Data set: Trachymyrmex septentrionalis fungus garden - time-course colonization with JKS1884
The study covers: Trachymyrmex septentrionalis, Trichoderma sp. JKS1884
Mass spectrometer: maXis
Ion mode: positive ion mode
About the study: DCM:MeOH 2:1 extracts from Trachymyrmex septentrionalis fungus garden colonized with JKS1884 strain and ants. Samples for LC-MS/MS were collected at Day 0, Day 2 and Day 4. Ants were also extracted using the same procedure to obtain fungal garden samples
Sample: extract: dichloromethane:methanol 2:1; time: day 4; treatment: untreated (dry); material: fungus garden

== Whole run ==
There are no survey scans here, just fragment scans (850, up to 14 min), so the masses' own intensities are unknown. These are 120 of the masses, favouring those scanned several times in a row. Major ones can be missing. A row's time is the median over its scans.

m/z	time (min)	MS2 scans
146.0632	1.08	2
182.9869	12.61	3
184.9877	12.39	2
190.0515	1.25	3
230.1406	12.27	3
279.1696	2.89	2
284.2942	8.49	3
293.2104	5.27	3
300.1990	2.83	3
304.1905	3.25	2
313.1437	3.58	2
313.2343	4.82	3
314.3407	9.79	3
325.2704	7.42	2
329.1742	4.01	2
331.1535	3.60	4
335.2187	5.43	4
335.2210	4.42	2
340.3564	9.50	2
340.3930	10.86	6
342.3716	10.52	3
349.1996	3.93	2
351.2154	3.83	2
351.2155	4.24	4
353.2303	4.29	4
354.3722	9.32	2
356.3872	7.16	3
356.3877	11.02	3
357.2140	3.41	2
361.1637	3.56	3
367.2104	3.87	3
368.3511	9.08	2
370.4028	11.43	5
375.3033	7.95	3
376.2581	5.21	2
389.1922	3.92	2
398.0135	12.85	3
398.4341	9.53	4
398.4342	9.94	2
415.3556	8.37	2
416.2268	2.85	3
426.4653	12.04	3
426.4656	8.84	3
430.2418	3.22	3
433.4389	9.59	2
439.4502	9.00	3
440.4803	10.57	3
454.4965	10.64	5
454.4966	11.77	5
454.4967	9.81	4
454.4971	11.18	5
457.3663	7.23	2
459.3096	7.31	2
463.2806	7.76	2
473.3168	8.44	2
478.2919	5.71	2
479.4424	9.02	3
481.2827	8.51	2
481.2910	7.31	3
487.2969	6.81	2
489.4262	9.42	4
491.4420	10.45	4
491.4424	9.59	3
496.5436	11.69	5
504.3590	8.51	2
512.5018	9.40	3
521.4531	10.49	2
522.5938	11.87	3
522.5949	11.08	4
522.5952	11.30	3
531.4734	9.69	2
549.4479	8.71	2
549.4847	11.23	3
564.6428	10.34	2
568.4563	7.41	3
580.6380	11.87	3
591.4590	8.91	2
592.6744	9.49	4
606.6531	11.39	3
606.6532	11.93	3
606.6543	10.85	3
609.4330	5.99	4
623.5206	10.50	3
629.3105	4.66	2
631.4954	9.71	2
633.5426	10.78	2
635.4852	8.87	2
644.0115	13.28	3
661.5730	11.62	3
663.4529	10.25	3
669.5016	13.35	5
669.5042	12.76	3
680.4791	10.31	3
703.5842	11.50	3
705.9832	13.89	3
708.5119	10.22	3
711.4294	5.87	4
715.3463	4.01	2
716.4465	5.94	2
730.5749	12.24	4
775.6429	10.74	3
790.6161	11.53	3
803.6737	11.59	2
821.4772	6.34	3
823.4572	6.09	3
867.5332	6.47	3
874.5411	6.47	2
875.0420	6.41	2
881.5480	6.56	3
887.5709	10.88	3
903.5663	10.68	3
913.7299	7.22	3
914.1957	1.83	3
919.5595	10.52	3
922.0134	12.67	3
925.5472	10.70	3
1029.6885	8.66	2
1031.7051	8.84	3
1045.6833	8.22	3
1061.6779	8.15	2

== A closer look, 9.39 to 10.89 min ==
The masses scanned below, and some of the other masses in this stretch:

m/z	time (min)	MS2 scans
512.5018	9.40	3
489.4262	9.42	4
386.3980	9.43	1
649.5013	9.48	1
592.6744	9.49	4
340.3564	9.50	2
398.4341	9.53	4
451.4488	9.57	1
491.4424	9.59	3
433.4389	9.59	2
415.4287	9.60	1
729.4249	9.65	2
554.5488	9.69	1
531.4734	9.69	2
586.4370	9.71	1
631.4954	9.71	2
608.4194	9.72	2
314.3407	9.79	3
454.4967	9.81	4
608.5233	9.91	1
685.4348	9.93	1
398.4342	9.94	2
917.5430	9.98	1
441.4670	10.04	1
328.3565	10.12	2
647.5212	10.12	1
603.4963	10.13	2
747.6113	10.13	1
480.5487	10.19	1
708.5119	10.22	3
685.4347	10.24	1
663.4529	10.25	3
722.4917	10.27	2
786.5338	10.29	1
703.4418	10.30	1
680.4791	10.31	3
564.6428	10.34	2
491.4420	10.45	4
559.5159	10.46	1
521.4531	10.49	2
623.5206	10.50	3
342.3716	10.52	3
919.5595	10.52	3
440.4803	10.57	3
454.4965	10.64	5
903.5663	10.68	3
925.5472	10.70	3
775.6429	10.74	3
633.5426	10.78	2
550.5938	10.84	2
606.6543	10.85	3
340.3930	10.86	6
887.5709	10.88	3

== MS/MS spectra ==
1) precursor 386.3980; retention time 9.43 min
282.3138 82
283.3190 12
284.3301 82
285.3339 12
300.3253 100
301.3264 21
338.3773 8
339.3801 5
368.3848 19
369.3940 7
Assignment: Ion formula probably C24H52NO2+. This ion alone may not settle the call.

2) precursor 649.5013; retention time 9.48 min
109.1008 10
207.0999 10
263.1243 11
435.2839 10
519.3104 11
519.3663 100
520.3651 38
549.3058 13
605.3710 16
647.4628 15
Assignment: Ion formula probably C37H70NaO7+. A better scan would help confirm this.
Fragment ions:
- 519.3663 C29H52NaO6+ loss of C8H18O
- 207.0999 C10H16NaO3+
- 109.1008 C8H13+

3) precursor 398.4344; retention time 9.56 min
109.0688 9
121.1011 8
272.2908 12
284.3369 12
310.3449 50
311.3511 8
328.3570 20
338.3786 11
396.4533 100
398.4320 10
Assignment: Ion formula probably C26H56NO+. A better scan would help confirm this. Much of the strong signal is not assigned to this ion.

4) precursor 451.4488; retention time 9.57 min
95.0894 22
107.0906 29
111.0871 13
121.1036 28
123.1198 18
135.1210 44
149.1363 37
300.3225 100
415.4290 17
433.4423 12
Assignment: Ion formula probably C30H59O2+. A better scan would help confirm this. Much of the strong signal is not assigned to this ion.

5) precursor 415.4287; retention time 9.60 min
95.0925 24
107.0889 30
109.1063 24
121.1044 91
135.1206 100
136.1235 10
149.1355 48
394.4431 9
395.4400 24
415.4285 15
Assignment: Ion formula probably C30H55+. May be an in-source fragment. Much of the strong signal is not assigned to this ion.

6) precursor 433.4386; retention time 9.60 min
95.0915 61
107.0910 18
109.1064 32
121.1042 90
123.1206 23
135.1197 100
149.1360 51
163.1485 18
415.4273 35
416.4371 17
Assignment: Ion formula probably C30H57O+. Much of the strong signal is not assigned to this ion.

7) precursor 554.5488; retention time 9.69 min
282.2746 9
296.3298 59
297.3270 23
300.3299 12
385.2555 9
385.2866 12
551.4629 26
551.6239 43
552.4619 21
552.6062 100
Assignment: Ion formula probably C35H72NO3+.

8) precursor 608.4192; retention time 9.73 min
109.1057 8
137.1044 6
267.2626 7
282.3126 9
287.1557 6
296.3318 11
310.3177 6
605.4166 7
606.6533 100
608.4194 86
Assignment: Ion formula probably C36H60NNaO3P+. This ion alone may not settle the call.

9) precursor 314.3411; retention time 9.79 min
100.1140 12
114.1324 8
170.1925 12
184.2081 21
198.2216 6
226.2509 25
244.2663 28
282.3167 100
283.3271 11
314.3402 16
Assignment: Ion formula probably C20H44NO+. A better scan would help confirm this.
Fragment ions:
- 314.3402 C20H44NO+ (precursor)
- 282.3167 C19H40N+ loss of CH4O
- 244.2663 C15H34NO+ loss of C5H10
- 198.2216 C13H28N+ loss of C7H16O
- 184.2081 C12H26N+ loss of C8H18O

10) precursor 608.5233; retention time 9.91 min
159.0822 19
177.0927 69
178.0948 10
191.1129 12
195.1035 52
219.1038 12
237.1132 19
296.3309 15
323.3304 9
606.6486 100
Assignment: Ion formula probably C37H70NO5+.
Fragment ions:
- 323.3304 C22H43O+
- 296.3309 C20H42N+
- 237.1132 C13H17O4+
- 219.1038 C13H15O3+
- 195.1035 C11H15O3+
- 177.0927 C11H13O2+
- 159.0822 C11H11O+

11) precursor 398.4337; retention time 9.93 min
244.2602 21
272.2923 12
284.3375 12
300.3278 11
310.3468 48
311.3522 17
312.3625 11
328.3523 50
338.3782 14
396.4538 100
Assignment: Ion formula probably C26H56NO+. A better scan would help confirm this. Much of the strong signal is not assigned to this ion.

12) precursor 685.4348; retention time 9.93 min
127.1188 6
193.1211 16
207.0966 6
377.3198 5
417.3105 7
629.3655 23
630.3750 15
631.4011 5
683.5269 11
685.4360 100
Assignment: Ion formula probably C42H63NaO4P+. This ion alone may not settle the call.

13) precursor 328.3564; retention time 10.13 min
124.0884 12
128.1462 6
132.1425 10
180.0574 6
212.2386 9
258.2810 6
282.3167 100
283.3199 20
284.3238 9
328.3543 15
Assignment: Ion formula probably C21H46NO+.
Fragment ions:
- 282.3167 C19H40N+ loss of C2H6O
- 258.2810 C16H36NO+ loss of C5H10
- 212.2386 C14H30N+ loss of C7H16O

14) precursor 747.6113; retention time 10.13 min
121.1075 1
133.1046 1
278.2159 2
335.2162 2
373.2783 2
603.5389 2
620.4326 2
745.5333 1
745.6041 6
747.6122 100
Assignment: Ion formula probably C44H84NaO7+. This ion alone may not settle the call.

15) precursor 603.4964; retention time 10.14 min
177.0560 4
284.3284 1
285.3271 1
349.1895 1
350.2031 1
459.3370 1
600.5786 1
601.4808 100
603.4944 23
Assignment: Ion formula probably C38H67O5+. A better scan would help confirm this.

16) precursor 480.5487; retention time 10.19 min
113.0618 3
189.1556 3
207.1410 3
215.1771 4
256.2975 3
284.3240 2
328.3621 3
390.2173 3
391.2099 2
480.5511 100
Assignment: Ion formula probably C33H70N+. A better scan would help confirm this.

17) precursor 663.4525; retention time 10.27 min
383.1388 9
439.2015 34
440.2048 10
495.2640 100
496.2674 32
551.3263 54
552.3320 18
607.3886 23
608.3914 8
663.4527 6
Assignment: Ion formula probably C42H64O4P+. This ion alone may not settle the call.

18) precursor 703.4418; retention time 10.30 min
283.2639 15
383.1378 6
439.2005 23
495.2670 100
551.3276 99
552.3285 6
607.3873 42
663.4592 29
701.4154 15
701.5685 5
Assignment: Ion formula probably C42H65NaO5P+.
Fragment ions:
- 439.2005 C24H33NaO4P+
- 383.1378 C20H25NaO4P+
- 283.2639 C18H35O2+

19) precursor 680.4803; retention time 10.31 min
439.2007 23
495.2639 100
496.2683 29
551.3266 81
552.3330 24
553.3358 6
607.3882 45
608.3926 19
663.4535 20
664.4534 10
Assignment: Ion formula probably C42H67NO4P+. A better scan would help confirm this.

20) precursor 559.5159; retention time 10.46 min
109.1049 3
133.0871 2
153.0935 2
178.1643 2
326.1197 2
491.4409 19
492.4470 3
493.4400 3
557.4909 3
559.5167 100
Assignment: The ion is C34H68N2NaO2+. This ion alone may not settle the call.

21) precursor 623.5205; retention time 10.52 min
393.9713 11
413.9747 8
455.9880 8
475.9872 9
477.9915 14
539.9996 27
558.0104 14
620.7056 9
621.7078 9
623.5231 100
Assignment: Reads as inorganic or metal-containing ion. A better scan would help confirm this.

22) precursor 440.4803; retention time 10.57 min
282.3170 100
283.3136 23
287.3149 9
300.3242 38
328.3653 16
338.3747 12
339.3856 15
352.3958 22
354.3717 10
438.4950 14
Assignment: The ion is C29H62NO+. A better scan would help confirm this.
Fragment ions:
- 352.3958 C24H50N+ loss of C5H12O
- 282.3170 C19H40N+ loss of C10H22O

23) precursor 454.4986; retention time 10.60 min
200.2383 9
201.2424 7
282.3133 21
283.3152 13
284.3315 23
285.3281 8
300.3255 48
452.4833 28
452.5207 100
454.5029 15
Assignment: Ion formula probably C30H64NO+. A better scan would help confirm this.

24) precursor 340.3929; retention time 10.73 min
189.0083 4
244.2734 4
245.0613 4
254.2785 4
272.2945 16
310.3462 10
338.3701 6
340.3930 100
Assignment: Ion formula probably C23H50N+. A better scan would help confirm this.

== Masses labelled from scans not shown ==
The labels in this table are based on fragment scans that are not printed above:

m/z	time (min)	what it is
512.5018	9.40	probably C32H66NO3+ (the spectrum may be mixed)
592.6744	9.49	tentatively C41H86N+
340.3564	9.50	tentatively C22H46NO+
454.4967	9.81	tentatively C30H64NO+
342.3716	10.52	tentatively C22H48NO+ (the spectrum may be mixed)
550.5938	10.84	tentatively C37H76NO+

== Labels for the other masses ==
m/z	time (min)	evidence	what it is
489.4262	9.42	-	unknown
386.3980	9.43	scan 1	tentatively C24H52NO2+
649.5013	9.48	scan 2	tentatively C37H70NaO7+
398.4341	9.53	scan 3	tentatively C26H56NO+ (the spectrum may be mixed)
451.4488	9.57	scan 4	tentatively C30H59O2+ (the spectrum may be mixed)
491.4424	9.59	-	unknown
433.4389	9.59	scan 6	tentatively C30H57O+ (the spectrum may be mixed)
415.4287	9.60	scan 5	tentatively C30H55+ (the spectrum may be mixed)
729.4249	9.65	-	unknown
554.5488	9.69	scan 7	tentatively C35H72NO3+
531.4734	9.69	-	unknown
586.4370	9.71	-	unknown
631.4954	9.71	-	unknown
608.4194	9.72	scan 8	tentatively C36H60NNaO3P+
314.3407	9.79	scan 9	tentatively C20H44NO+
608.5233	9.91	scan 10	tentatively C37H70NO5+
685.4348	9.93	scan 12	tentatively C42H63NaO4P+
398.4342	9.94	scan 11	tentatively C26H56NO+ (the spectrum may be mixed)
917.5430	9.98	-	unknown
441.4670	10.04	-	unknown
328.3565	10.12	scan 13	tentatively C21H46NO+
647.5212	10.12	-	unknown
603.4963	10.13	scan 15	tentatively C38H67O5+
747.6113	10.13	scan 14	tentatively C44H84NaO7+
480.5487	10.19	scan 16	tentatively C33H70N+
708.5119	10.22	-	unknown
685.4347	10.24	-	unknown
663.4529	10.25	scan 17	tentatively C42H64O4P+
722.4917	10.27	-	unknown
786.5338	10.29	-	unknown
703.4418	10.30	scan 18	tentatively C42H65NaO5P+
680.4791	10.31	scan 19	tentatively C42H67NO4P+
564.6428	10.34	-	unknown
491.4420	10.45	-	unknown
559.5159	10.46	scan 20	probably C34H68N2NaO2+
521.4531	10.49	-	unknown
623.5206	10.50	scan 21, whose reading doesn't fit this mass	unknown
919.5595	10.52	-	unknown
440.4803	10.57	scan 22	probably C29H62NO+
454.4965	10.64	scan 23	tentatively C30H64NO+
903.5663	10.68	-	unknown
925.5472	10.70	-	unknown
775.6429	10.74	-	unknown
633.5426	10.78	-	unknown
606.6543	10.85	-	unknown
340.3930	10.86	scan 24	tentatively C23H50N+
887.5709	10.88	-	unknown